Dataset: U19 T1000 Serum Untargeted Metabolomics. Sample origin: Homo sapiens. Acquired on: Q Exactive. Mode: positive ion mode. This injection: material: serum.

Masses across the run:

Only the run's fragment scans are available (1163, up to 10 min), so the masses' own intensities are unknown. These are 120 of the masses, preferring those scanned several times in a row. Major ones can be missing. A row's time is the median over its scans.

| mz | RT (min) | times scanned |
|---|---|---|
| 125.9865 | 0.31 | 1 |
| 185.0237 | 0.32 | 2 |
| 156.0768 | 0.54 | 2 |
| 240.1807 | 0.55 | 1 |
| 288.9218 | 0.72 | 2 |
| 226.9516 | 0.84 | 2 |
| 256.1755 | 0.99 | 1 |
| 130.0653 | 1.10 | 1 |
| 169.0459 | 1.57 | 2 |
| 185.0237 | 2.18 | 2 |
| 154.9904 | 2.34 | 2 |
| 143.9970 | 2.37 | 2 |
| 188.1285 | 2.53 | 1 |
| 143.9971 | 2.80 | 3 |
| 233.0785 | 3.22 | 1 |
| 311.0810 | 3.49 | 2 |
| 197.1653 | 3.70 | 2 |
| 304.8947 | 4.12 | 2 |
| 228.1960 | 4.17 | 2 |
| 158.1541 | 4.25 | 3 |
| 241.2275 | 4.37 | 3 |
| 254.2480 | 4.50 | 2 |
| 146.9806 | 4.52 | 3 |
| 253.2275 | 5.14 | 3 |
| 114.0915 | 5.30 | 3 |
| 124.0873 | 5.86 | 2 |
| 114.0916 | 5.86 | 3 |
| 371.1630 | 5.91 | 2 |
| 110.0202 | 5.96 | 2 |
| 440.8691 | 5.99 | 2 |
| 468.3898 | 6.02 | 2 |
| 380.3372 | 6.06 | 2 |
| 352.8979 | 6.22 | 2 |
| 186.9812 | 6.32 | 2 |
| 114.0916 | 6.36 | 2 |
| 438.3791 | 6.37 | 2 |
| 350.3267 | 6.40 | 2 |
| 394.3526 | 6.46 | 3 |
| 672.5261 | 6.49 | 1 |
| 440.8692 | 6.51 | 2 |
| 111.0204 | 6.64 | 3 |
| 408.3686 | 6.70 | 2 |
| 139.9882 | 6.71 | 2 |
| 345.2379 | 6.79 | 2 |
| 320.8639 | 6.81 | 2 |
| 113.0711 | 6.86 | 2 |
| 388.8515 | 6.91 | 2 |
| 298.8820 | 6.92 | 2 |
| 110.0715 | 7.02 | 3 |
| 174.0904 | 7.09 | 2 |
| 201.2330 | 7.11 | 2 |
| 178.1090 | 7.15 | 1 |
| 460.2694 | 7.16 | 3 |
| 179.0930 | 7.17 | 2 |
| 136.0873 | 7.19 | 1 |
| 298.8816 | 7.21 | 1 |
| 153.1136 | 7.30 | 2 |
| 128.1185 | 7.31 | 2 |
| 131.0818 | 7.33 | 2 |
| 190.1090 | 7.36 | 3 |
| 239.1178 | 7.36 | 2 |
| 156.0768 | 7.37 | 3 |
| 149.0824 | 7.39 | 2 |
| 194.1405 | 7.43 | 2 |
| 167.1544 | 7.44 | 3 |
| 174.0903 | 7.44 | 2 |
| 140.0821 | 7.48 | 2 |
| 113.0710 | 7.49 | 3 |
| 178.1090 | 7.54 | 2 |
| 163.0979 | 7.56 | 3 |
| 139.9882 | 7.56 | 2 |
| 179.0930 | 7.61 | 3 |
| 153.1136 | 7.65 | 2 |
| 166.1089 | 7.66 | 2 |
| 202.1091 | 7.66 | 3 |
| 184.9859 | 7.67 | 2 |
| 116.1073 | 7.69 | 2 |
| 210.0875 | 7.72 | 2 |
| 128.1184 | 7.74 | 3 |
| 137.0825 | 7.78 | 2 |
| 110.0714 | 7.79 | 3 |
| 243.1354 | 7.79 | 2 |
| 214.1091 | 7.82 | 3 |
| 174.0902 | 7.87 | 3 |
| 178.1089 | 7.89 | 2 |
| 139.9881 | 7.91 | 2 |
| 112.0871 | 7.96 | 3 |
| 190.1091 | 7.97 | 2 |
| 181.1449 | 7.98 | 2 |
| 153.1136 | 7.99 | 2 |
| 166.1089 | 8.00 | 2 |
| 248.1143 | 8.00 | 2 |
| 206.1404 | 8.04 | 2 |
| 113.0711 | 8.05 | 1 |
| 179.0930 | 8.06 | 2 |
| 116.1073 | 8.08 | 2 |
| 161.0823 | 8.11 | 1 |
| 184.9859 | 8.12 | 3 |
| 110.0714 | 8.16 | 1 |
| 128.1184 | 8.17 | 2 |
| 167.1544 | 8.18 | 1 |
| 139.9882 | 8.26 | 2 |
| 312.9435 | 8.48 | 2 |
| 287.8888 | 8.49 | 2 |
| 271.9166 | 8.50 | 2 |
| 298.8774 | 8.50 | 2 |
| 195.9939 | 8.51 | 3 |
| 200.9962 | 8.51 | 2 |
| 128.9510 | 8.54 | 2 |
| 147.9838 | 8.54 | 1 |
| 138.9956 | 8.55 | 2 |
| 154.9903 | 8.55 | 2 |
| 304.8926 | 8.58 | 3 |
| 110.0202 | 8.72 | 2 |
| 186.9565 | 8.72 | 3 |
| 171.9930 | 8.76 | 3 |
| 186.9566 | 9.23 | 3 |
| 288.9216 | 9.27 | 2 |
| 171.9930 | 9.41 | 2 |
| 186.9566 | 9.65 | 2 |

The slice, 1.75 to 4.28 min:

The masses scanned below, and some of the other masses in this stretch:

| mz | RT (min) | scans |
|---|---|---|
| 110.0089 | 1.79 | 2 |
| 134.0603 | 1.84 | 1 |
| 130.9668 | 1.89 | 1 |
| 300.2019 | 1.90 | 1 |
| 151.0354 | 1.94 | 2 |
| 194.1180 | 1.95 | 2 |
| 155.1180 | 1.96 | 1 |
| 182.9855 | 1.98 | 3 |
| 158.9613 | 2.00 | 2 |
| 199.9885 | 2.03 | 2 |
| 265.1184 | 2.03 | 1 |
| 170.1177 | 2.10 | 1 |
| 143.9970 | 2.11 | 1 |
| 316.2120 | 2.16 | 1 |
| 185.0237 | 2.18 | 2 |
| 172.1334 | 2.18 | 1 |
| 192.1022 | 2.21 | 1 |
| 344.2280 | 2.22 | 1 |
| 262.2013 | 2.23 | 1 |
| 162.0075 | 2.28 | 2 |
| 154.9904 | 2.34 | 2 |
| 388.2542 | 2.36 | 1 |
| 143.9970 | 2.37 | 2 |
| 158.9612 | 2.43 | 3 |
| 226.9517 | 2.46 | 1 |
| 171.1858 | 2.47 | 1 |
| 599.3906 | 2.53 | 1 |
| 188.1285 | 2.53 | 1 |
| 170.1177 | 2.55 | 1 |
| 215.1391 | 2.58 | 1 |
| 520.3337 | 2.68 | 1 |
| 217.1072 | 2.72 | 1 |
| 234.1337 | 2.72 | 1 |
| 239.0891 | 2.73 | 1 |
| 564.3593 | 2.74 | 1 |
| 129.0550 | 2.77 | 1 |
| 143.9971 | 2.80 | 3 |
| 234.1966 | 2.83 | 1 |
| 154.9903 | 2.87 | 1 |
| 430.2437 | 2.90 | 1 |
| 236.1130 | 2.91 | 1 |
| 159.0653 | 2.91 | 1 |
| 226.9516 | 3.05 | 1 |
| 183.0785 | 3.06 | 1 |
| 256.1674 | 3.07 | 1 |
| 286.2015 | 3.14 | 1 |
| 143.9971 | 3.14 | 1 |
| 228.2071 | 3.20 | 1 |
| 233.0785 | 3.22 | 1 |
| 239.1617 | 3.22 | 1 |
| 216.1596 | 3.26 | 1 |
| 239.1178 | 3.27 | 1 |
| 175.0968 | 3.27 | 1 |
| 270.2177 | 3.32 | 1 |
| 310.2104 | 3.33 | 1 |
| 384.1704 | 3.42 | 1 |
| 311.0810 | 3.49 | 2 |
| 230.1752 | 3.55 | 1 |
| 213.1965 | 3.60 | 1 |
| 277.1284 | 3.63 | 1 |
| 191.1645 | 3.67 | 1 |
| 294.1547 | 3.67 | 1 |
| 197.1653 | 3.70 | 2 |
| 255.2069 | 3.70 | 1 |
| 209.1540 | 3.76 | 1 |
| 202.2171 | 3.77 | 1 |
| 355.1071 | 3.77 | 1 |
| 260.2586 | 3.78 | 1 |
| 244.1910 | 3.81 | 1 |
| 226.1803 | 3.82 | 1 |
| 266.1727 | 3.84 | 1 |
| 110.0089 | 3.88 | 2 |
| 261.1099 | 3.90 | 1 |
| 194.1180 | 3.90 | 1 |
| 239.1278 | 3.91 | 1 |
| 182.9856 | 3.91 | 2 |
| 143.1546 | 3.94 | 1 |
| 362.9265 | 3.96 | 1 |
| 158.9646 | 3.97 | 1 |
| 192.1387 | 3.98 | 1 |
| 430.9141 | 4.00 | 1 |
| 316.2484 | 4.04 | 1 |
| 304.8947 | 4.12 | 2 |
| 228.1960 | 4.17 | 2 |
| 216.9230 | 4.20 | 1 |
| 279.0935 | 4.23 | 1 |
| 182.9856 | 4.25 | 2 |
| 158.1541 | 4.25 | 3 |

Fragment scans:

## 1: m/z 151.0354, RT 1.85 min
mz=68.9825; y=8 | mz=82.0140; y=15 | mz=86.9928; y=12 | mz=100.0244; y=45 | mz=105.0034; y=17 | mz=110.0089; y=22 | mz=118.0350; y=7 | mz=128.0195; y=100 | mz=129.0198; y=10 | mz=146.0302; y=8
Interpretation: Reads as magnesium adduct ion (MgC5H7N2O2+). (p = 0.79)

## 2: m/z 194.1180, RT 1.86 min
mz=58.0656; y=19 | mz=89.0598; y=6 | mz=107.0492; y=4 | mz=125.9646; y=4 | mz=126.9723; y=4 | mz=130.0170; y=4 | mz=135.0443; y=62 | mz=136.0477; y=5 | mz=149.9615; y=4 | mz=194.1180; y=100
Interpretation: Ion formula probably C11H16NO2+. (p = 0.66).
Ranked candidates for C11H16NO2 [M]+:
(3-carboxyphenyl)methyl-trimethylazanium, C[N+](C)(C)Cc1cccc(C(=O)O)c1, p=40%
(4-carboxyphenyl)methyl-trimethylazanium, C[N+](C)(C)Cc1ccc(C(=O)O)cc1, p=5%
none of these, p=55%
Annotated peaks:
m/z 58.0656 C3H8N+ (loss of C8H8O2)
m/z 107.0492 C7H7O+ (loss of C4H9NO)
m/z 135.0443 C8H7O2+ (loss of C3H9N)
m/z 194.1180 C11H16NO2+ (precursor)

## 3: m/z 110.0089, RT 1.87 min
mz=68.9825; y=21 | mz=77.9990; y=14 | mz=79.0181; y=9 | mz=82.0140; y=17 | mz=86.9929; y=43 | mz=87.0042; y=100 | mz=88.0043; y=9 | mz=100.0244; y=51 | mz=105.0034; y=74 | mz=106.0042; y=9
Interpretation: Reads as magnesium adduct ion (MgC3H4NO2+). (p = 0.96)

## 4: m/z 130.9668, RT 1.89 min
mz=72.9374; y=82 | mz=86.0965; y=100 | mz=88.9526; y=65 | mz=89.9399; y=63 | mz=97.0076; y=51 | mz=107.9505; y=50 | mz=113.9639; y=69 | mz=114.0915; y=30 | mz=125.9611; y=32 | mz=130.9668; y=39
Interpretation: Reads as iron adduct ion (FeC2H5NO2+). (p = 0.97)

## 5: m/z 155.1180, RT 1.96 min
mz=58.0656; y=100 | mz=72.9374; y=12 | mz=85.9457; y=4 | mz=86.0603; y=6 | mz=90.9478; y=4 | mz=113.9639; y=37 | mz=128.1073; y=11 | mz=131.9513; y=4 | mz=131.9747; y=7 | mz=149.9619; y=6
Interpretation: Ion C8H15N2O+, likely [M+H]+ of C8H14N2O; structure open. (p = 0.79).
Ranked candidates for C8H14N2O [M+H]+:
N-(2-cyanopropan-2-yl)-2-methylpropanamide, CC(C)C(=O)NC(C)(C)C#N, p=9%
N-(1-cyanopropyl)butanamide, CCCC(=O)NC(C#N)CC, p=7%
N-(1-cyanopropyl)-2-methylpropanamide, CCC(C#N)NC(=O)C(C)C, p=6%
none of these, p=78%
Annotated peaks:
m/z 58.0656 C3H8N+ (loss of C5H7NO)
m/z 86.0603 C4H8NO+ (loss of C4H7N)
m/z 128.1073 C7H14NO+ (loss of HCN)

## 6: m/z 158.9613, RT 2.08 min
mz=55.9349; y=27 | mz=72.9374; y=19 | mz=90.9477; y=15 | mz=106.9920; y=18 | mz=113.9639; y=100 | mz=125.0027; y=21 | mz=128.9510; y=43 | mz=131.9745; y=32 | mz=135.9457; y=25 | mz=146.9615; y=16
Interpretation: Likely inorganic or metal-containing ion. (p = 0.80)

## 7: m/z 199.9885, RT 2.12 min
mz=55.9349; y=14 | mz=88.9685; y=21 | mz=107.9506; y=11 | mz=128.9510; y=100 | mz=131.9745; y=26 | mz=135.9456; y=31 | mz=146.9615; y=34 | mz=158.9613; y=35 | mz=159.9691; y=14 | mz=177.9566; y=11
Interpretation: Likely inorganic or metal-containing ion. (p = 0.80)

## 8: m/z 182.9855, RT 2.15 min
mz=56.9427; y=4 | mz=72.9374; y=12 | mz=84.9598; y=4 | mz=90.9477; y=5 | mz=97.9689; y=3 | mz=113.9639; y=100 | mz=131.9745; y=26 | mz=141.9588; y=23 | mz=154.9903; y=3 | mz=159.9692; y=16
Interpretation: Likely inorganic or metal-containing ion. (p = 0.80)

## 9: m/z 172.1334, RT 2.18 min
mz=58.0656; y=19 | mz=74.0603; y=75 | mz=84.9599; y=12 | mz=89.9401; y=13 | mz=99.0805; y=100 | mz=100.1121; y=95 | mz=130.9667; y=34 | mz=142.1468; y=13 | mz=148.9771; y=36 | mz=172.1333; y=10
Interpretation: Ion C9H18NO2+, likely [M+H]+ of C9H17NO2; structure open. (p = 0.85).
Annotated peaks:
m/z 58.0656 C3H8N+ (loss of C6H10O2)
m/z 74.0603 C3H8NO+ (loss of C6H10O)
m/z 99.0805 C6H11O+ (loss of C3H7NO)
m/z 100.1121 C6H14N+ (loss of C3H4O2)
m/z 172.1333 C9H18NO2+ (precursor)

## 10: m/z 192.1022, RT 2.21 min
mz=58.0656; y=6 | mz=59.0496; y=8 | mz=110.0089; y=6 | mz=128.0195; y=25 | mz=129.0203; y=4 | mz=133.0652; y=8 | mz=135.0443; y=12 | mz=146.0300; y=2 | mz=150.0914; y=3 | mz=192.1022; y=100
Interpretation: Composition C11H14NO2+; not identified further. This ion alone may not settle the call. (p = 0.97).
Annotated peaks:
m/z 58.0656 C3H8N+ (loss of C8H6O2)
m/z 59.0496 C3H7O+ (loss of C8H7NO)
m/z 133.0652 C9H9O+ (loss of C2H5NO)
m/z 135.0443 C8H7O2+ (loss of C3H7N)
m/z 150.0914 C9H12NO+ (loss of C2H2O)
m/z 192.1022 C11H14NO2+ (precursor)

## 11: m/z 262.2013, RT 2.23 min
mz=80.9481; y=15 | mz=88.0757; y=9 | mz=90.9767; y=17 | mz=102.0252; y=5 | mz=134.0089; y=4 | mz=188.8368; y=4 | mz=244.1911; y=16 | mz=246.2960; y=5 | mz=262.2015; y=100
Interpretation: Ion formula probably C13H28NO4+. This scan alone may not settle the call.

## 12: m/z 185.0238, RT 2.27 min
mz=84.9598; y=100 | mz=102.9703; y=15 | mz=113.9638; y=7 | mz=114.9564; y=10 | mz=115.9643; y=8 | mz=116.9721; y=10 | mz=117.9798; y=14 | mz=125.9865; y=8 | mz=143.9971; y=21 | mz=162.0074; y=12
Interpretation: Likely inorganic or metal-containing ion. (p = 0.80)

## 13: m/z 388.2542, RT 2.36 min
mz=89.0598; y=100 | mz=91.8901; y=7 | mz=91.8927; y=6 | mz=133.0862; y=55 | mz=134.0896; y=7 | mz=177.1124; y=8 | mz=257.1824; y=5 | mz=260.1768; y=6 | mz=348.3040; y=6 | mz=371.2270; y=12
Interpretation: Likely Octaethylene glycol, OCCOCCOCCOCCOCCOCCOCCOCCO (C16H34O9, [M+NH4]+). (p = 0.88). Likely class: Organooxygen compounds.
Ranked candidates for C16H34O9 [M+NH4]+:
Octaethylene glycol, OCCOCCOCCOCCOCCOCCOCCOCCO, p=88%
none of these, p=12%
Annotated peaks:
m/z 89.0598 C4H9O2+ from *CCOCCO
m/z 133.0862 C6H13O3+ from *CCOCCOCCO
m/z 177.1124 C8H17O4+ from *CCOCCOCCOCCO
m/z 371.2270 C16H35O9+ (loss of NH3)

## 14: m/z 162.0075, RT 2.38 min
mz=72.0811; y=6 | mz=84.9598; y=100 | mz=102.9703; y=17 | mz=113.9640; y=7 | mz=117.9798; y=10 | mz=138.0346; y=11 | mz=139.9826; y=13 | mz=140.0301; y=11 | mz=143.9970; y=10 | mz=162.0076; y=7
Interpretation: Likely inorganic or metal-containing ion. (p = 0.80)

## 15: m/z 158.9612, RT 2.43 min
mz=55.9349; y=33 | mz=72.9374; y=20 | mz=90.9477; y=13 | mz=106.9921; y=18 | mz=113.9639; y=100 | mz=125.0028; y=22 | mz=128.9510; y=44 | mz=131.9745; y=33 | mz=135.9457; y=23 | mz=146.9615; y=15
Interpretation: Likely inorganic or metal-containing ion. (p = 0.80)

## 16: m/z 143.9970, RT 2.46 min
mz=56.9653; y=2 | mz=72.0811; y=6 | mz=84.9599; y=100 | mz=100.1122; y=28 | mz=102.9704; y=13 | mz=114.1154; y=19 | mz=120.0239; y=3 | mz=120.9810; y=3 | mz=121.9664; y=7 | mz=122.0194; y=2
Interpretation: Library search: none. No formula scored well.

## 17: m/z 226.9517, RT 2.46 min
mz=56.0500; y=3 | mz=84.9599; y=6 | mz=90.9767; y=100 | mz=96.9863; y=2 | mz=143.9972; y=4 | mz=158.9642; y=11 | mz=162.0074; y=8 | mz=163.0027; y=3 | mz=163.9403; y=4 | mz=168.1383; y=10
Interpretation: Likely salt cluster ion. (p = 0.80)

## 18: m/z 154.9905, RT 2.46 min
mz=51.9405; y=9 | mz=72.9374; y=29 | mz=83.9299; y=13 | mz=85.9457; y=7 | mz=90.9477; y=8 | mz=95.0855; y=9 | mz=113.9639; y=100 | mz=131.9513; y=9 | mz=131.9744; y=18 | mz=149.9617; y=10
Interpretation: Likely inorganic or metal-containing ion. (p = 0.80)

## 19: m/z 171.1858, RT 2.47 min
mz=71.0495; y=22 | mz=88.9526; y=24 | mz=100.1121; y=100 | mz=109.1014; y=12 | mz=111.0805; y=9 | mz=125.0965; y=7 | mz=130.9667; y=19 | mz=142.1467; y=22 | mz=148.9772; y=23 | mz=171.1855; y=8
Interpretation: Ion C10H23N2+, likely [M+H]+ of C10H22N2; structure open. (p = 0.86).
Annotated peaks:
m/z 100.1121 C6H14N+ (loss of C4H9N)
m/z 171.1855 C10H23N2+ (precursor)

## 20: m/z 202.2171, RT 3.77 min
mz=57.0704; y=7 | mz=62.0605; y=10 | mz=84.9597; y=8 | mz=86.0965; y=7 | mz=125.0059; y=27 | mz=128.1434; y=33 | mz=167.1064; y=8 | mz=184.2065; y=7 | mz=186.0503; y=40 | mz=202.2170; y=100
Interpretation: Ion C12H28NO+, likely [M+H]+ of C12H27NO; structure open.

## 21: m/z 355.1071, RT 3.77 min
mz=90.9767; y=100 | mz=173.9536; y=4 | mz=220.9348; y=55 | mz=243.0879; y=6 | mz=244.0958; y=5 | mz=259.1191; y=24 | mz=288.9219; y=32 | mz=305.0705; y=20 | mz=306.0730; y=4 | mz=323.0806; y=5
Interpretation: Composition C14H19N4O5S+; not identified further. This scan alone may not settle the call. Some main peaks are unassigned, so the spectrum may be mixed.

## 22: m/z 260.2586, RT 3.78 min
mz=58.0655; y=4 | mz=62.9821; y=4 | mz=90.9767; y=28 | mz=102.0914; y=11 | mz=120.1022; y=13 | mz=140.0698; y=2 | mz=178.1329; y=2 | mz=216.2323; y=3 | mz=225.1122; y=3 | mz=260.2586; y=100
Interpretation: Ion formula probably C15H34NO2+.

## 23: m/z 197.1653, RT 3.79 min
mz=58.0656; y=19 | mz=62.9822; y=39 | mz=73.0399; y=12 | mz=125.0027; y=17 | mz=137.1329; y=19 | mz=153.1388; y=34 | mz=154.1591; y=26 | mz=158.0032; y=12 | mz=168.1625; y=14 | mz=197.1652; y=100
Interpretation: Ion formula probably C11H21N2O+. (p = 0.70).
Ranked candidates for C11H20N2O [M+H]+:
CC(C)=CCCC(C)=CCNC(N)=O (in silico), p=15%
none of these, p=85%
Annotated peaks:
m/z 58.0656 C3H8N+ (loss of C8H13NO)
m/z 73.0399 C2H5N2O+ (loss of C9H16)
m/z 137.1329 C10H17+ (loss of CH4N2O)
m/z 153.1388 C9H17N2+ (loss of C2H4O)
m/z 154.1591 C10H20N+ (loss of HNCO)
m/z 197.1652 C11H21N2O+ (precursor)

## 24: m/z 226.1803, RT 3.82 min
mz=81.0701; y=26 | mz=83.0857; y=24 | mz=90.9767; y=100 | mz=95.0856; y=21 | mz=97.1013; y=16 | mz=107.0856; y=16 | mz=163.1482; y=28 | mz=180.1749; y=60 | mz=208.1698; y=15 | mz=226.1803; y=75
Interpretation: Ion formula probably C13H24NO2+. (p = 0.88).
Annotated peaks:
m/z 81.0701 C6H9+ (loss of C7H15NO2)
m/z 83.0857 C6H11+ (loss of C7H13NO2)
m/z 95.0856 C7H11+ (loss of C6H13NO2)
m/z 97.1013 C7H13+ (loss of C6H11NO2)
m/z 107.0856 C8H11+ (loss of C5H13NO2)
m/z 163.1482 C12H19+ (loss of CH5NO2)
m/z 180.1749 C12H22N+ (loss of CH2O2)
m/z 208.1698 C13H22NO+ (loss of H2O)
m/z 226.1803 C13H24NO2+ (precursor)

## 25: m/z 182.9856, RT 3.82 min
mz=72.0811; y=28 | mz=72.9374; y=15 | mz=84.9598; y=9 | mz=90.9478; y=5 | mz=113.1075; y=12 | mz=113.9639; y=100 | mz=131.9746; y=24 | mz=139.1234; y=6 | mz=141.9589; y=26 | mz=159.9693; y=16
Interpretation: Reads as iron adduct ion (FeC5H7N2O2+). (p = 0.82)

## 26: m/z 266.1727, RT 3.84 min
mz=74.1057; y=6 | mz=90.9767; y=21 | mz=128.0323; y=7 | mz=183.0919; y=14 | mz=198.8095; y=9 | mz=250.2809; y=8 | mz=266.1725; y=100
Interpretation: Composition C13H25NNaO3+; not identified further. This ion alone may not settle the call.

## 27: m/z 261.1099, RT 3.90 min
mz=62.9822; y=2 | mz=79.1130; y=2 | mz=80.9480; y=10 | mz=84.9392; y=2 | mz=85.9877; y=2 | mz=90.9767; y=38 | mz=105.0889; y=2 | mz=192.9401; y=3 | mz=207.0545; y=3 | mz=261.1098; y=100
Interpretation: Likely inorganic or metal-containing ion. (p = 0.80)

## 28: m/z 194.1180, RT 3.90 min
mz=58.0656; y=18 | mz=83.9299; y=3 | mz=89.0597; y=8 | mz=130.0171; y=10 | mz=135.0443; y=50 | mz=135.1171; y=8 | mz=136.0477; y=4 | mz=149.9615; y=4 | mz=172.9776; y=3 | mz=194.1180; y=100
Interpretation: Ion formula probably C11H16NO2+. (p = 0.62).
Ranked candidates:
(3-carboxyphenyl)methyl-trimethylazanium, C[N+](C)(C)Cc1cccc(C(=O)O)c1 as [M]+, p=34%
(4-carboxyphenyl)methyl-trimethylazanium, C[N+](C)(C)Cc1ccc(C(=O)O)cc1 as [M]+, p=12%
1,3-Benzodioxolylbutanamine, CCC(N)Cc1ccc2c(c1)OCO2 as [M+H]+, p=5%
none of these, p=49%
Annotated peaks:
m/z 58.0656 C3H8N+ (loss of C8H8O2)
m/z 135.0443 C8H7O2+ (loss of C3H9N)
m/z 135.1171 C10H15+ (loss of CHNO2)
m/z 194.1180 C11H16NO2+ (precursor)

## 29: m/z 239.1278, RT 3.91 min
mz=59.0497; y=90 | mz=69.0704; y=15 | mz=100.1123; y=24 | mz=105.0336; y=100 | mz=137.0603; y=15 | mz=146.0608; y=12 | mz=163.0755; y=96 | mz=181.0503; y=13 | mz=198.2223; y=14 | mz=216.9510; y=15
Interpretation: Ion C13H19O4+, likely [M+H]+ of C13H18O4; structure open. This scan alone may not settle the call. (p = 0.87).
Annotated peaks:
m/z 59.0497 C3H7O+ (loss of C10H12O3)
m/z 69.0704 C5H9+ (loss of C8H10O4)
m/z 105.0336 C7H5O+ (loss of C6H14O3)
m/z 137.0603 C8H9O2+ (loss of C5H10O2)
m/z 163.0755 C10H11O2+ (loss of C3H8O2)
m/z 181.0503 C9H9O4+ (loss of C4H10)

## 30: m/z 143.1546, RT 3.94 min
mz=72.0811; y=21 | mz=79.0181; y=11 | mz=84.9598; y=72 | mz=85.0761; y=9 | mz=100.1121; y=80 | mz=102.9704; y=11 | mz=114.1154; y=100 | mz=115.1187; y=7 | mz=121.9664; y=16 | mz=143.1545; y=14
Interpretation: Ion C8H19N2+, likely [M+H]+ of C8H18N2; structure open. (p = 0.75).
Annotated peaks:
m/z 72.0811 C4H10N+ (loss of C4H9N)
m/z 85.0761 C4H9N2+ (loss of C4H10)
m/z 100.1121 C6H14N+ (loss of C2H5N)
m/z 143.1545 C8H19N2+ (precursor)

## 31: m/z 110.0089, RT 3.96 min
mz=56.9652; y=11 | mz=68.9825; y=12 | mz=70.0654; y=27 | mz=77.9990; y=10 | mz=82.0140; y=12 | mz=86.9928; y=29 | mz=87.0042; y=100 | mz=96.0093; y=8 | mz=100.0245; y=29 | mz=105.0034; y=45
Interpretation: Reads as magnesium adduct ion (MgC3H4NO2+). (p = 0.78)

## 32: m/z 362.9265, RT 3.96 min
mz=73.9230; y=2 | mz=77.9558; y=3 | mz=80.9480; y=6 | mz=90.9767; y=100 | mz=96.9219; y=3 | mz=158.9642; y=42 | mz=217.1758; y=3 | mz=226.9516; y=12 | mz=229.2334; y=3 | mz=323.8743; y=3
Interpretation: Likely salt cluster ion. (p = 0.94)

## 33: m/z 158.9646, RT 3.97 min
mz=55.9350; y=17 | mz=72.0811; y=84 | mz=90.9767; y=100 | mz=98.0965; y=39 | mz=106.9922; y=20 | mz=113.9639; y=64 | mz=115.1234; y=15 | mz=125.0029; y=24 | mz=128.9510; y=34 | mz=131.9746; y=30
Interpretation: Likely salt cluster ion. This scan alone may not settle the call. (p = 0.78)

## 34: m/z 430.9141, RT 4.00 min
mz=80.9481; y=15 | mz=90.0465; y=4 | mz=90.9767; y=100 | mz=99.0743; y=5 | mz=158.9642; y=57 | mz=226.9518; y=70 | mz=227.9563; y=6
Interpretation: Likely salt cluster ion. (p = 0.84)

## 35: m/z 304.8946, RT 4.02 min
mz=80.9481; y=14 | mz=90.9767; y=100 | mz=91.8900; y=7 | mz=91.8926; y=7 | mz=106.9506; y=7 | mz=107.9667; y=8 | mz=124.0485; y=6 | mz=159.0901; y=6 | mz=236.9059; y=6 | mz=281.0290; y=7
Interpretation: Likely inorganic or metal-containing ion. This scan alone may not settle the call. (p = 0.78)

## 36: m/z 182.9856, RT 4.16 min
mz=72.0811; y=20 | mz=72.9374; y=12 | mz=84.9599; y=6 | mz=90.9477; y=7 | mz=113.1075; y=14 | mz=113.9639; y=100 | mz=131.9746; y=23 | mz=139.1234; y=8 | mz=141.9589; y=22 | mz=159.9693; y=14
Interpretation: Likely inorganic or metal-containing ion. (p = 0.80)

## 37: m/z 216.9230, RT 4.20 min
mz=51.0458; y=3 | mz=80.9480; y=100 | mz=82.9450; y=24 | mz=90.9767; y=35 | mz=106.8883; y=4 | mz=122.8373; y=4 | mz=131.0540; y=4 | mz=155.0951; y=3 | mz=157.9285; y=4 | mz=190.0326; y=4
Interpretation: Reads as salt cluster ion (C2O2ClF3Na3+). (p = 0.97)

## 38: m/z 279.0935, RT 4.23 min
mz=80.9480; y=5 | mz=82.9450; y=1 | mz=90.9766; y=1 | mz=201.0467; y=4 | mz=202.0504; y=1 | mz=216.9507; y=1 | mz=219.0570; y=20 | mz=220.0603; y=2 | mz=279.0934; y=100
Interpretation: Ion formula probably C18H16OP+.

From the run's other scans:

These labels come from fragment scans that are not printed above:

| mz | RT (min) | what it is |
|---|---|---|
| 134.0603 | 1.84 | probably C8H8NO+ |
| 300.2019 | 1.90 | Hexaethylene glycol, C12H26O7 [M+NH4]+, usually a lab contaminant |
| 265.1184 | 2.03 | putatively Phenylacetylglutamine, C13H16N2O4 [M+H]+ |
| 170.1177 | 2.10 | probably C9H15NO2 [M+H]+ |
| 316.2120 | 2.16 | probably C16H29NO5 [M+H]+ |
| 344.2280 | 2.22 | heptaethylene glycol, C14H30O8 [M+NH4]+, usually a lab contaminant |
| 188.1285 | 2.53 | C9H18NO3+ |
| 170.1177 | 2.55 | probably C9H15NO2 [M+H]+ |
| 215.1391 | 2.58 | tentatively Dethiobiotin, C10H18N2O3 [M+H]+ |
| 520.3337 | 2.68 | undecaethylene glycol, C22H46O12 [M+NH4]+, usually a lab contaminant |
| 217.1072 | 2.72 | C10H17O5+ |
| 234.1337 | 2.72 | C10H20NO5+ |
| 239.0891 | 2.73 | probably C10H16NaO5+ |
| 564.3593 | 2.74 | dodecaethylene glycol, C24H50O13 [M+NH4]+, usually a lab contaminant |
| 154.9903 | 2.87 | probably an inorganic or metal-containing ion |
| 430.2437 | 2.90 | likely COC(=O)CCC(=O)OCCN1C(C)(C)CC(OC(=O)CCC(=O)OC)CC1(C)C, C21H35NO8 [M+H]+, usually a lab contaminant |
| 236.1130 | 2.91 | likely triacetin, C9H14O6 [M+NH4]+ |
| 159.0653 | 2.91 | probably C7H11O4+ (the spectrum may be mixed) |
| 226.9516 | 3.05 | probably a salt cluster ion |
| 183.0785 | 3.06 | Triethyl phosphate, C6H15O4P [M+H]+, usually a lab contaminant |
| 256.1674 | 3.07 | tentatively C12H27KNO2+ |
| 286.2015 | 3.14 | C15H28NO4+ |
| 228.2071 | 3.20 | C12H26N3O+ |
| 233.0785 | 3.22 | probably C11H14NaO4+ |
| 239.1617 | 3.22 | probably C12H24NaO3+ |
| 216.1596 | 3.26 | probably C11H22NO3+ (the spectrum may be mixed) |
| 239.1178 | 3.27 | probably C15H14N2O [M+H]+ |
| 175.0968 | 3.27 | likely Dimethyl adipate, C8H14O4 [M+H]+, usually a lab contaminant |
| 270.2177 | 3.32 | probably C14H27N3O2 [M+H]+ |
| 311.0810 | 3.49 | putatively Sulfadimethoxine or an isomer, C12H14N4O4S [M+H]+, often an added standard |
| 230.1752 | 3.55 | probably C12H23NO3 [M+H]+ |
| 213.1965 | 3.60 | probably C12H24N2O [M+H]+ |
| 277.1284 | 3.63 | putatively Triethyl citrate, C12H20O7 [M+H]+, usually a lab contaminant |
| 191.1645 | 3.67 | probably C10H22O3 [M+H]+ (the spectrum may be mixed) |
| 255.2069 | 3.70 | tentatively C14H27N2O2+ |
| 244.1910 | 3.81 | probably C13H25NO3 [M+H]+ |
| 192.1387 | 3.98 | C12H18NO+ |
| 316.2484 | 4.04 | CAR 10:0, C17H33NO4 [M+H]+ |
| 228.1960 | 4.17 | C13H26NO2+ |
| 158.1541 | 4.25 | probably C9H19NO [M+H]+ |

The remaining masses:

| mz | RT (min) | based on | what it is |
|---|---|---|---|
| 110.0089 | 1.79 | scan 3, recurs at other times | probably a magnesium adduct ion (perhaps background, or a peak's tail) |
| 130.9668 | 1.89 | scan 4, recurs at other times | probably an iron adduct ion (perhaps background, or a peak's tail) |
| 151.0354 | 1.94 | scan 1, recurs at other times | probably a magnesium adduct ion (perhaps background, or a peak's tail) |
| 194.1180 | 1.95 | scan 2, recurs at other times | tentatively C11H16NO2+ (perhaps background, or a peak's tail) |
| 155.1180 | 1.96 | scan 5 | probably C8H14N2O [M+H]+ |
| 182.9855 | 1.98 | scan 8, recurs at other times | probably an inorganic or metal-containing ion (perhaps background, or a peak's tail) |
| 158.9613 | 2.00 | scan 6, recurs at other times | probably an inorganic or metal-containing ion (perhaps background, or a peak's tail) |
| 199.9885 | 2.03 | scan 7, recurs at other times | probably an inorganic or metal-containing ion (perhaps background, or a peak's tail) |
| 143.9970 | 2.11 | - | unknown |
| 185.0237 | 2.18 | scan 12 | probably an inorganic or metal-containing ion |
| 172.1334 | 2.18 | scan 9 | probably C9H17NO2 [M+H]+ |
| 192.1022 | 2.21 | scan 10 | probably C11H14NO2+ |
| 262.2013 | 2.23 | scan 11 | tentatively C13H28NO4+ |
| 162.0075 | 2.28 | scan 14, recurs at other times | probably an inorganic or metal-containing ion (perhaps background, or a peak's tail) |
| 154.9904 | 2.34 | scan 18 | probably an inorganic or metal-containing ion |
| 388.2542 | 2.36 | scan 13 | likely Octaethylene glycol, C16H34O9 [M+NH4]+, usually a lab contaminant |
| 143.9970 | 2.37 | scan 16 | unknown |
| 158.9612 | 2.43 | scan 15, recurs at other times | probably an inorganic or metal-containing ion (perhaps background, or a peak's tail) |
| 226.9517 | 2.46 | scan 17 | probably a salt cluster ion |
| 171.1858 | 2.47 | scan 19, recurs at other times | probably C10H22N2 [M+H]+ (perhaps background, or a peak's tail) |
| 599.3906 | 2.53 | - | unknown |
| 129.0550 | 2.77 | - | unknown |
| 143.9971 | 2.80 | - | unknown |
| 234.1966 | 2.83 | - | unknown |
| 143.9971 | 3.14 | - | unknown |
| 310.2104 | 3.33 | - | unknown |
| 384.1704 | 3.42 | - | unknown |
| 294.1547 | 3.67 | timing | probably [M+NH4]+ of the molecule that gives 277.1284 (putatively Triethyl citrate), usually a lab contaminant |
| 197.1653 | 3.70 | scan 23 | tentatively C11H21N2O+ |
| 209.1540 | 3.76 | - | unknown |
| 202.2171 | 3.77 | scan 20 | probably C12H27NO [M+H]+ |
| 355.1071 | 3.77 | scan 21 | probably C14H19N4O5S+ (the spectrum may be mixed) |
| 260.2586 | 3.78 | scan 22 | tentatively C15H34NO2+ |
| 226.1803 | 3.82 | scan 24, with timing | probably [M+H-H2O]+ of the molecule that gives 244.1910 (C13H25NO3) |
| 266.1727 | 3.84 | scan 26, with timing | probably [M+Na]+ of the molecule that gives 244.1910 (C13H25NO3) |
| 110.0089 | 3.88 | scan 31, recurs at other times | probably a magnesium adduct ion (perhaps background, or a peak's tail) |
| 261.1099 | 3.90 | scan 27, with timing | probably [M+Na]+ of the molecule that gives 239.1278 (C13H18O4) |
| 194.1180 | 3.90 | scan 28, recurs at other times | tentatively C11H16NO2+ (perhaps background, or a peak's tail) |
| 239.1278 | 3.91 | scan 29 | probably C13H18O4 [M+H]+ |
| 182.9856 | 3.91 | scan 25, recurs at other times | probably an iron adduct ion (perhaps background, or a peak's tail) |
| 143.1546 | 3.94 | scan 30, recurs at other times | probably C8H18N2 [M+H]+ (perhaps background, or a peak's tail) |
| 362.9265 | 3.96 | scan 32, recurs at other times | probably a salt cluster ion (perhaps background, or a peak's tail) |
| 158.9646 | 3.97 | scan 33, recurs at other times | probably a salt cluster ion (perhaps background, or a peak's tail) |
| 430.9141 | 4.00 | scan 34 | probably a salt cluster ion |
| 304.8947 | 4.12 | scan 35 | probably an inorganic or metal-containing ion |
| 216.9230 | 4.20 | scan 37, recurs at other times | probably a salt cluster ion (perhaps background, or a peak's tail) |
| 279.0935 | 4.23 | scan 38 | tentatively C18H16OP+ |
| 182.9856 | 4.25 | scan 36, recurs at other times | probably an inorganic or metal-containing ion (perhaps background, or a peak's tail) |

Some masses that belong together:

- At 3.63 min, 2 masses probably come from one molecule, putatively Triethyl citrate (C12H20O7), usually a lab contaminant: 277.1284 [M+H]+ and 294.1547 [M+NH4]+.
- At 3.81 min, 3 masses probably come from one molecule, C13H25NO3: 244.1910 [M+H]+, 266.1727 [M+Na]+ and 226.1803 [M+H-H2O]+.
- At 3.91 min, 2 masses probably come from one molecule, C13H18O4: 239.1278 [M+H]+ and 261.1099 [M+Na]+.